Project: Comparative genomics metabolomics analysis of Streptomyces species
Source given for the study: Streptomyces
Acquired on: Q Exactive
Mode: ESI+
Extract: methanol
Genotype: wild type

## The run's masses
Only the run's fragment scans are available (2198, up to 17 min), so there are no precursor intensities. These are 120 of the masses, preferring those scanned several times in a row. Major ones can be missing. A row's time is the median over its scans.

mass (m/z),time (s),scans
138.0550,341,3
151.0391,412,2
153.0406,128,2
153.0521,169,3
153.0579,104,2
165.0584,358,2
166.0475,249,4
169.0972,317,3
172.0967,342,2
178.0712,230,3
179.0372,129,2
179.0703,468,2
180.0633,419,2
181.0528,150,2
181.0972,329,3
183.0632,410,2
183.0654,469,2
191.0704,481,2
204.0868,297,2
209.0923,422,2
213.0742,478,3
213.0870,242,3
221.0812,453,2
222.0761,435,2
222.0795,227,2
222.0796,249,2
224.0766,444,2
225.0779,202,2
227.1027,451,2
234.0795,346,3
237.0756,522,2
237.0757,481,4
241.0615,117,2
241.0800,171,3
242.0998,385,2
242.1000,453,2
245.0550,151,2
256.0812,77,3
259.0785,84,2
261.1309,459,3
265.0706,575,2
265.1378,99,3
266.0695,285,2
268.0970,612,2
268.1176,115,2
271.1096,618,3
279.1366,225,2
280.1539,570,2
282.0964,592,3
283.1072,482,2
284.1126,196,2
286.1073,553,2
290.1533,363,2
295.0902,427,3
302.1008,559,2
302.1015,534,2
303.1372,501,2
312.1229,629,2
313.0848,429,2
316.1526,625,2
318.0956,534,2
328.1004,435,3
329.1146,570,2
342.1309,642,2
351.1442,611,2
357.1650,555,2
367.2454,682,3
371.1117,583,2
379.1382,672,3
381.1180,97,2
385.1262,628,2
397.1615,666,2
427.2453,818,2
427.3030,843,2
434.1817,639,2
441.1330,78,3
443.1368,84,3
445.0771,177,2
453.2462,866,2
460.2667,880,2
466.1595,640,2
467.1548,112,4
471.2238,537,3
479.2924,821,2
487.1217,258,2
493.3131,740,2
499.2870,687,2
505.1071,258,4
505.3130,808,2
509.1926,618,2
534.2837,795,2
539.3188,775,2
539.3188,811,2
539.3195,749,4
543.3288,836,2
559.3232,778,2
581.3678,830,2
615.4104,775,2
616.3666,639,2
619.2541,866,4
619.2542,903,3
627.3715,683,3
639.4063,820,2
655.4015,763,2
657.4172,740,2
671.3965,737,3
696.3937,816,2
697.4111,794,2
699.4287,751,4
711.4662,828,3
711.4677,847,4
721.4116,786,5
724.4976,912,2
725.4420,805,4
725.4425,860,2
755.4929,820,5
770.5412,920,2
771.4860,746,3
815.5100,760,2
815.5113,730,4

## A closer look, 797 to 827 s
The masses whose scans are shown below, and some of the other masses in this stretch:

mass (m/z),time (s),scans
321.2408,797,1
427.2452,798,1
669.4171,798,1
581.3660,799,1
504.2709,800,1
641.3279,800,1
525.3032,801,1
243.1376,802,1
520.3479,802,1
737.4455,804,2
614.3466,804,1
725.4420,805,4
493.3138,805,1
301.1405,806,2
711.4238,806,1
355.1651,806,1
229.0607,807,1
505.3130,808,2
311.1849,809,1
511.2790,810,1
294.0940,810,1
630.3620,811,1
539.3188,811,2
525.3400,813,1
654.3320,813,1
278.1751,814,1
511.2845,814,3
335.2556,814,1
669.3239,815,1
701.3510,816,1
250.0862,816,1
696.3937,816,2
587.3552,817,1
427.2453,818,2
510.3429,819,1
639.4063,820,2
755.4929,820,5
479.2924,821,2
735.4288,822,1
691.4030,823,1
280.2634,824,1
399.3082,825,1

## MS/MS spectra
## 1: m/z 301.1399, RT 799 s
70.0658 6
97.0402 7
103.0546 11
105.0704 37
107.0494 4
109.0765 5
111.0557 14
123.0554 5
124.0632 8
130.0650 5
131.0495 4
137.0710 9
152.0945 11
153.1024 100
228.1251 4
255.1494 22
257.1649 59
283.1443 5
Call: Best ion formula, uncertain: C13H21N2O6+. This spectrum alone may not be enough to confirm it.
Annotated peaks: 70.0658 C4H8N+ | 97.0402 C4H5N2O+ | 103.0546 C8H7+ (C5H14N2O6 lost) | 105.0704 C8H9+ (C5H12N2O6 lost) | 107.0494 C7H7O+ (C6H14N2O5 lost) | 109.0765 C6H9N2+ (C7H12O6 lost) | 111.0557 C5H7N2O+ (C8H14O5 lost) | 123.0554 C6H7N2O+ (C7H14O5 lost) | 130.0650 C9H8N+ | 131.0495 C9H7O+ | 137.0710 C7H9N2O+ (C6H12O5 lost) | 152.0945 C8H12N2O+• | 153.1024 C8H13N2O+ (C5H8O5 lost)

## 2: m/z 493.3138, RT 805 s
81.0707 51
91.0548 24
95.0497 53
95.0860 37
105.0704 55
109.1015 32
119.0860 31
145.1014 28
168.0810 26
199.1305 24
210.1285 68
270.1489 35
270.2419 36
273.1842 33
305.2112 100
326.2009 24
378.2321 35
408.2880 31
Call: Fragments with one fitting formula: 145.1014 C11H13+, 119.0860 C9H11+, 109.1015 C8H13+, 105.0704 C8H9+, 95.0860 C7H11+, 95.0497 C6H7O+, 91.0548 C7H7+, 81.0707 C6H9+. No formula scored well. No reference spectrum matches.

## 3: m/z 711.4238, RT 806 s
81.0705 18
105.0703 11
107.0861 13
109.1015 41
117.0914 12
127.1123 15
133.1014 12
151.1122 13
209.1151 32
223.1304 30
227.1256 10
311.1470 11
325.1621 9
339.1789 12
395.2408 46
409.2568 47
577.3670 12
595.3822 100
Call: Fragments with one fitting formula: 151.1122 C10H15O+, 133.1014 C10H13+, 127.1123 C8H15O+, 117.0914 C6H13O2+, 109.1015 C8H13+, 107.0861 C8H11+, 105.0703 C8H9+, 81.0705 C6H9+. No formula scored well. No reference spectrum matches.

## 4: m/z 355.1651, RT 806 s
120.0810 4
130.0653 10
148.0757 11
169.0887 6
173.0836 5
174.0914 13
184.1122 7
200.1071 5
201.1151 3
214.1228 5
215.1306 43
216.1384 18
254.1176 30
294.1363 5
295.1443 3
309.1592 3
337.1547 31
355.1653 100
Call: [M+H]+ of C20H22N2O4; best candidate, uncertain: Asperorydine H, CNc1cccc2c1C(=O)C1C3C(O)=C(C(C)=O)C(=O)N3C(C)(C)C1C2.
Annotated peaks: 120.0810 C8H10N+ | 130.0653 C9H8N+ | 148.0757 C9H10NO+ | 169.0887 C12H11N+• | 173.0836 C11H11NO+• | 174.0914 C11H12NO+ (C9H11NO3 lost) | 184.1122 C13H14N+ (C7H9NO4 lost) | 200.1071 C13H14NO+ (C7H9NO3 lost) | 214.1228 C14H16NO+ (C6H7NO3 lost) | 215.1306 C14H17NO+• | 216.1384 C14H18NO+ (C6H5NO3 lost) | 254.1176 C16H16NO2+ (C4H7NO2 lost) | 294.1363 C18H18N2O2+• | 295.1443 C18H19N2O2+ (C2H4O2 lost) | 337.1547 C20H21N2O3+ (H2O lost) | 355.1653 C20H23N2O4+ (precursor)
Structure candidates for C20H22N2O4 [M+H]+, most likely first: Asperorydine H, CNc1cccc2c1C(=O)C1C3C(O)=C(C(C)=O)C(=O)N3C(C)(C)C1C2: 0.66 | none of these: 0.34

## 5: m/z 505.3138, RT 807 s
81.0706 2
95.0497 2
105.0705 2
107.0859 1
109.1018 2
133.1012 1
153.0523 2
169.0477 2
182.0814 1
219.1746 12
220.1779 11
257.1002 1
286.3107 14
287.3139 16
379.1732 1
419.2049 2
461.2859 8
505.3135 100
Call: Fragments with one fitting formula: 133.1012 C10H13+, 109.1018 C8H13+, 107.0859 C8H11+, 105.0705 C8H9+, 95.0497 C6H7O+, 81.0706 C6H9+. No formula scored well. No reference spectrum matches.

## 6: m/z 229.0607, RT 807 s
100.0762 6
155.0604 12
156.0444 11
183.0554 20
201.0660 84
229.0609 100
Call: C12H9N2O3+; most likely C12H8N2O3 as [M+H]+. No structure assigned.
Annotated peaks: 155.0604 C10H7N2+ (C2H2O3 lost) | 156.0444 C10H6NO+ (C2H3NO2 lost) | 183.0554 C11H7N2O+ (CH2O2 lost) | 201.0660 C11H9N2O2+ (CO lost) | 229.0609 C12H9N2O3+ (precursor)
Structure candidates for C12H8N2O3 [M+H]+, most likely first: 1-hydroxy-9H-pyrido[3,4-b]indole-3-carboxylic acid, O=C(O)c1cc2c([nH]c3ccccc32)c(O)n1: 0.15 | 4-oxo-1,5-dihydropyrido[3,2-b]indole-2-carboxylic acid, O=C(O)c1cc(=O)c2[nH]c3ccccc3c2[nH]1: 0.03 | none of these: 0.82

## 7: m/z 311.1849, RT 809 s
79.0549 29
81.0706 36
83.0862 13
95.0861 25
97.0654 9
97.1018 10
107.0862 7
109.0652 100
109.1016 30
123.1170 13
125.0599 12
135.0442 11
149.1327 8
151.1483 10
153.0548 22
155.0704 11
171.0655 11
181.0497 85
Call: C17H27O5+; most likely C17H26O5 as [M+H]+. No structure assigned.
Annotated peaks: 79.0549 C6H7+ | 81.0706 C6H9+ | 83.0862 C6H11+ | 95.0861 C7H11+ | 97.0654 C6H9O+ | 97.1018 C7H13+ | 107.0862 C8H11+ | 109.0652 C7H9O+ | 109.1016 C8H13+ | 123.1170 C9H15+ (C8H12O5 lost) | 125.0599 C7H9O2+ (C10H18O3 lost) | 135.0442 C8H7O2+ (C9H20O3 lost) | 149.1327 C11H17+ (C6H10O5 lost) | 151.1483 C11H19+ (C6H8O5 lost) | 153.0548 C8H9O3+ (C9H18O2 lost) | 155.0704 C8H11O3+ (C9H16O2 lost) | 171.0655 C8H11O4+ (C9H16O lost) | 181.0497 C9H9O4+ (C8H18O lost)
Structure candidates for C17H26O5 [M+H]+, most likely first: CC(C)COC(=O)C1=C(C(=O)OCC(C)C)C2(C)CCC1O2: 0.10 | dibutyl 3-oxatricyclo[3.2.1.02,4]octane-6,7-dicarboxylate, CCCCOC(=O)C1C2CC(C3OC23)C1C(=O)OCCCC: 0.05 | none of these: 0.85

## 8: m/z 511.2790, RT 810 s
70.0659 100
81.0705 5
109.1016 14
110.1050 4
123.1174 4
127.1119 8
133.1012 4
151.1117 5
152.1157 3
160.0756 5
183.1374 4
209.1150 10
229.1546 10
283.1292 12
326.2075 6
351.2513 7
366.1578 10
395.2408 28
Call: C24H39N4O8+; most likely C24H38N4O8 as [M+H]+. No structure assigned.
Annotated peaks: 70.0659 C4H8N+ | 81.0705 C6H9+ | 109.1016 C8H13+ | 123.1174 C9H15+ | 127.1119 C8H15O+ | 133.1012 C10H13+ | 151.1117 C10H15O+ | 160.0756 C10H10NO+ | 229.1546 C11H21N2O3+ | 283.1292 C13H19N2O5+ | 326.2075 C16H28N3O4+ (C8H11NO4 lost) | 366.1578 C21H22N2O4+• | 395.2408 C17H35N2O8+ (C7H4N2 lost)

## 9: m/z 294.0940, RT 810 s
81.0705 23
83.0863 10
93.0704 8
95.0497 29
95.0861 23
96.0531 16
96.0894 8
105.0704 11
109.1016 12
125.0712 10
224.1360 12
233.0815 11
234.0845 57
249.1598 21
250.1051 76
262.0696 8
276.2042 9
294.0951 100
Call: Mass differences fit CO2 to 250.1051. Fragments with one fitting formula: 109.1016 C8H13+, 105.0704 C8H9+, 95.0861 C7H11+, 95.0497 C6H7O+, 93.0704 C7H9+, 83.0863 C6H11+, 81.0705 C6H9+. No formula scored well. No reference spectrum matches.

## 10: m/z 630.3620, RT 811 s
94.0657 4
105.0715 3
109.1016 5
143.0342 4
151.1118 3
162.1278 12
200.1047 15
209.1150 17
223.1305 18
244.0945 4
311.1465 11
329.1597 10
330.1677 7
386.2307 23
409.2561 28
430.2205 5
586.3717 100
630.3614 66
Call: Fragments with one fitting formula: 162.1278 C11H16N+, 109.1016 C8H13+. Formula candidates: C33H53NNaO9+ 0.11. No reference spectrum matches.

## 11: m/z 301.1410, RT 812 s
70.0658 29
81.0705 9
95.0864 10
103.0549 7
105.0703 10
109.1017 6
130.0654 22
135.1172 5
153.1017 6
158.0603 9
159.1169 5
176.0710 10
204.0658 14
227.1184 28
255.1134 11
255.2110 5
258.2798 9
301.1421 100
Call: Fragments with one fitting formula: 159.1169 C12H15+, 135.1172 C10H15+, 130.0654 C9H8N+, 109.1017 C8H13+, 105.0703 C8H9+, 103.0549 C8H7+, 95.0864 C7H11+, 81.0705 C6H9+, 70.0658 C4H8N+. No formula scored well. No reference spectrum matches.

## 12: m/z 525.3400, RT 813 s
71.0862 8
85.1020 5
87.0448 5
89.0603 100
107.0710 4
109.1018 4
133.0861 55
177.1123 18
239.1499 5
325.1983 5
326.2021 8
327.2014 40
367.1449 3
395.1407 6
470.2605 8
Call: Fragments with one fitting formula: 133.0861 C6H13O3+, 89.0603 C4H9O2+, 71.0862 C5H11+. Formula candidates: C27H50NaO8+ 0.27. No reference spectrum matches.

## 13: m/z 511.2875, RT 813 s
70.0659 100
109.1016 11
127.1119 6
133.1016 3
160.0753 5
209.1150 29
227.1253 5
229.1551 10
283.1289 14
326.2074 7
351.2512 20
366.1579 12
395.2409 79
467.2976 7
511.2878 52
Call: Fragments with one fitting formula: 127.1119 C8H15O+, 109.1016 C8H13+, 70.0659 C4H8N+. No formula scored well. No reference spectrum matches.

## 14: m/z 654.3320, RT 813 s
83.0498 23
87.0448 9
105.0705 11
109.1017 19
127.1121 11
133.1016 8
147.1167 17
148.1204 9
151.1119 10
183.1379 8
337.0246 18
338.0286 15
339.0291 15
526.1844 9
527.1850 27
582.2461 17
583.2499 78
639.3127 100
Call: Best ion formula, uncertain: C33H54NO8P2+. A better scan would help confirm this.

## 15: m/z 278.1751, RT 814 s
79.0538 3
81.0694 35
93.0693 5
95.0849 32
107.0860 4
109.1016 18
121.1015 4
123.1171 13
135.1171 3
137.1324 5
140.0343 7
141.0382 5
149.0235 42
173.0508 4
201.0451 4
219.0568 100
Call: The ion is C16H24NO3+. A better scan would help confirm this.
Annotated peaks: 81.0694 C6H9+ (C10H15NO3 lost) | 93.0693 C7H9+ (C9H15NO3 lost) | 95.0849 C7H11+ (C9H13NO3 lost) | 109.1016 C8H13+ (C8H11NO3 lost) | 121.1015 C9H13+ (C7H11NO3 lost) | 123.1171 C9H15+ (C7H9NO3 lost) | 137.1324 C10H17+ (C6H7NO3 lost) | 140.0343 C6H6NO3+ (C10H18 lost) | 149.0235 C8H5O3+ (C8H19N lost)

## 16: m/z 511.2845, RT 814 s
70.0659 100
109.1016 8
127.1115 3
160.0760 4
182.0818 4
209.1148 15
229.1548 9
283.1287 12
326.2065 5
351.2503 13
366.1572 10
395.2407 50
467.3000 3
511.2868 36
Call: Fragments with one fitting formula: 109.1016 C8H13+, 70.0659 C4H8N+. No formula scored well. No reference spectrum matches.

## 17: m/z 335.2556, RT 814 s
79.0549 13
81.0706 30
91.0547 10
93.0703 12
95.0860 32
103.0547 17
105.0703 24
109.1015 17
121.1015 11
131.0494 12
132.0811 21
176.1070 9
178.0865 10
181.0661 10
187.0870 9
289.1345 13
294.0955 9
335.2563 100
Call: Fragments with one fitting formula: 132.0811 C9H10N+, 121.1015 C9H13+, 109.1015 C8H13+, 105.0703 C8H9+, 103.0547 C8H7+, 95.0860 C7H11+, 93.0703 C7H9+, 91.0547 C7H7+, 81.0706 C6H9+, 79.0549 C6H7+. No formula scored well. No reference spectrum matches.

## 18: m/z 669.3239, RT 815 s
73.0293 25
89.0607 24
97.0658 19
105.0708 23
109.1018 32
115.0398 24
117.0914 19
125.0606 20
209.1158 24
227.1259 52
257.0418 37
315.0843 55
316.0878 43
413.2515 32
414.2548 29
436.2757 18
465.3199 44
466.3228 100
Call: Fragments with one fitting formula: 117.0914 C6H13O2+, 115.0398 C5H7O3+, 109.1018 C8H13+. No formula scored well. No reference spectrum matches.

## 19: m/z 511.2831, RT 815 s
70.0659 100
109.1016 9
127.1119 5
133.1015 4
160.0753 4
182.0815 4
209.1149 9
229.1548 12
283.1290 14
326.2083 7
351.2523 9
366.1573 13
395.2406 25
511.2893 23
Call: Fragments with one fitting formula: 127.1119 C8H15O+, 109.1016 C8H13+, 70.0659 C4H8N+. No formula scored well. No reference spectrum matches.

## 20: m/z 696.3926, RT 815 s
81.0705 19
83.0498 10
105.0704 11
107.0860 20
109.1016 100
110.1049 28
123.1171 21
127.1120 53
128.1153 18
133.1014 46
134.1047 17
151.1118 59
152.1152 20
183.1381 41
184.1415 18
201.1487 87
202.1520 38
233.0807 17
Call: Best ion formula, uncertain: C36H58NO12+. This ion alone may not settle the call.
Annotated peaks: 81.0705 C6H9+ | 83.0498 C5H7O+ | 105.0704 C8H9+ | 107.0860 C8H11+ | 109.1016 C8H13+ | 123.1171 C9H15+ | 127.1120 C8H15O+ | 133.1014 C10H13+ | 151.1118 C10H15O+ | 183.1381 C11H19O2+ | 201.1487 C11H21O3+ | 233.0807 C13H13O4+

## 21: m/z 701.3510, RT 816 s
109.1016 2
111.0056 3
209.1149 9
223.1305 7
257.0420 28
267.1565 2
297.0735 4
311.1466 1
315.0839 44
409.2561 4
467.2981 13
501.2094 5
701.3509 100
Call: Best ion formula, uncertain: C36H54NaO12+.
Annotated peaks: 109.1016 C8H13+ | 111.0056 C3H4NaO3+ | 209.1149 C10H18NaO3+ | 223.1305 C11H20NaO3+ | 257.0420 C12H10NaO5+ | 267.1565 C13H24NaO4+ | 297.0735 C15H14NaO5+ | 315.0839 C15H16NaO6+ | 409.2561 C21H38NaO6+ | 467.2981 C24H44NaO7+ | 501.2094 C25H34NaO9+ | 701.3509 C36H54NaO12+ (precursor)
Structure candidates for C36H54O12 [M+Na]+, most likely first: COC(=O)C=C1CC2OC(O)(C1)C(C)C(=O)OC1CC(C=C(C)C)OC(CC3(O)OC(CCC2O)C(C)C2(O)CCC(C)C(=O)C32)C1C: 0.12 | none of these: 0.88

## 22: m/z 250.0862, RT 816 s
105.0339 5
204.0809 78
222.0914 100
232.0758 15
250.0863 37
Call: C16H12NO2+; most likely C16H11NO2 as [M+H]+. No structure assigned.
Annotated peaks: 105.0339 C7H5O+ (C9H7NO lost) | 204.0809 C15H10N+ (CH2O2 lost) | 222.0914 C15H12NO+ (CO lost) | 232.0758 C16H10NO+ (H2O lost) | 250.0863 C16H12NO2+ (precursor)

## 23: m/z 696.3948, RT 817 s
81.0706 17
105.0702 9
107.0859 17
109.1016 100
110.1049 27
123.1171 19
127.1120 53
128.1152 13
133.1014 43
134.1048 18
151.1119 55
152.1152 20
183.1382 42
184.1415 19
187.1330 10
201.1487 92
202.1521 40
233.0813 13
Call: Best ion formula, uncertain: C36H58NO12+. This ion alone may not settle the call.
Annotated peaks: 81.0706 C6H9+ | 105.0702 C8H9+ | 107.0859 C8H11+ | 109.1016 C8H13+ | 123.1171 C9H15+ | 127.1120 C8H15O+ | 133.1014 C10H13+ | 151.1119 C10H15O+ | 183.1382 C11H19O2+ | 187.1330 C10H19O3+ | 201.1487 C11H21O3+ | 233.0813 C13H13O4+

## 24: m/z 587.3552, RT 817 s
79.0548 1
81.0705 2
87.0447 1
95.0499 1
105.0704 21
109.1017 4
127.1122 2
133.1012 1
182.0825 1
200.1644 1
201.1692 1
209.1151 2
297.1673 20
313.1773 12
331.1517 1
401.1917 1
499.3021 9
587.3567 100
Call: Fragments with one fitting formula: 133.1012 C10H13+, 127.1122 C8H15O+, 109.1017 C8H13+, 105.0704 C8H9+, 95.0499 C6H7O+, 87.0447 C4H7O2+, 81.0705 C6H9+, 79.0548 C6H7+. No formula scored well. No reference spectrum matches.

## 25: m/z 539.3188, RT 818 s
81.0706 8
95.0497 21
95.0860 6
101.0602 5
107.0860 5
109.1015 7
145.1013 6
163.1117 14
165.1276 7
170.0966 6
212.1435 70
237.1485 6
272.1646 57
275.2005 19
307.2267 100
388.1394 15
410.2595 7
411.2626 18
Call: Fragments with one fitting formula: 170.0966 C12H12N+, 165.1276 C11H17O+, 145.1013 C11H13+, 109.1015 C8H13+, 107.0860 C8H11+, 95.0860 C7H11+, 95.0497 C6H7O+, 81.0706 C6H9+. No formula scored well. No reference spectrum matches.

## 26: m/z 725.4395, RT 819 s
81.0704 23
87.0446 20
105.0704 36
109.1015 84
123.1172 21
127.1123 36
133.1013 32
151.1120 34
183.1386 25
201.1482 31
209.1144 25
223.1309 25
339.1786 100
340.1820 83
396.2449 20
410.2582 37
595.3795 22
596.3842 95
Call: Fragments with one fitting formula: 151.1120 C10H15O+, 133.1013 C10H13+, 127.1123 C8H15O+, 123.1172 C9H15+, 109.1015 C8H13+, 105.0704 C8H9+, 87.0446 C4H7O2+, 81.0704 C6H9+. No formula scored well. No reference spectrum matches.

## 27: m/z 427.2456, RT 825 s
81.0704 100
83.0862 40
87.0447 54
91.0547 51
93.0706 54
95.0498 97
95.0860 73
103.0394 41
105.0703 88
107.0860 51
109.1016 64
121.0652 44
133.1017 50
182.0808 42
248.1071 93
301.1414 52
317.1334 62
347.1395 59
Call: Best ion formula, uncertain: C24H36NaO5+.
Annotated peaks: 81.0704 C6H9+ | 83.0862 C6H11+ | 87.0447 C4H7O2+ | 91.0547 C7H7+ | 93.0706 C7H9+ | 95.0498 C6H7O+ | 95.0860 C7H11+ | 103.0394 C4H7O3+ | 105.0703 C8H9+ | 107.0860 C8H11+ | 109.1016 C8H13+ | 121.0652 C8H9O+ | 133.1017 C10H13+ | 301.1414 C16H22NaO4+ (C8H14O lost)

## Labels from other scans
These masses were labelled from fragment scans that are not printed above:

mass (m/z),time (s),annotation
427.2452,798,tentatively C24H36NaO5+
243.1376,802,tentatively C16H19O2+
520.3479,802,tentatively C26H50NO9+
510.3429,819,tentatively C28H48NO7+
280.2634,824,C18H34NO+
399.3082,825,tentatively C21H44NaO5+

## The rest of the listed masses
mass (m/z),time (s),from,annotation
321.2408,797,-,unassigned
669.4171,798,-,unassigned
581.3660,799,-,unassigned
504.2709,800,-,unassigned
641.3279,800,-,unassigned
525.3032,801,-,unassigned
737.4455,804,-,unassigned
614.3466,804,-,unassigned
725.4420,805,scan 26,unassigned
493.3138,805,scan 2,unassigned
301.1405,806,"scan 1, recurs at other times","tentatively C13H21N2O6+ (perhaps background, or a peak's tail)"
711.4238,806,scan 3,unassigned
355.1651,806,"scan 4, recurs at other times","tentatively Asperorydine H, C20H22N2O4 [M+H]+ (perhaps background, or a peak's tail)"
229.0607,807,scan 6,probably C12H8N2O3 [M+H]+
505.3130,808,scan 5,unassigned
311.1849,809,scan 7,probably C17H26O5 [M+H]+
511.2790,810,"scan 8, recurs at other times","probably C24H38N4O8 [M+H]+ (perhaps background, or a peak's tail)"
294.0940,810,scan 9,unassigned
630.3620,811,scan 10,unassigned
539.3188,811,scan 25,unassigned
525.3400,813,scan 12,unassigned
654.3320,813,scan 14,tentatively C33H54NO8P2+
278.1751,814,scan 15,probably C16H24NO3+
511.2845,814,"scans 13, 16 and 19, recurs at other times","unassigned (perhaps background, or a peak's tail)"
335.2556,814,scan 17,unassigned
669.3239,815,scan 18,unassigned
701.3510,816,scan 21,tentatively C36H54NaO12+
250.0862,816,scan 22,probably C16H11NO2 [M+H]+
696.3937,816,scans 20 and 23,tentatively C36H58NO12+
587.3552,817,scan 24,unassigned
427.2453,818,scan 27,tentatively C24H36NaO5+
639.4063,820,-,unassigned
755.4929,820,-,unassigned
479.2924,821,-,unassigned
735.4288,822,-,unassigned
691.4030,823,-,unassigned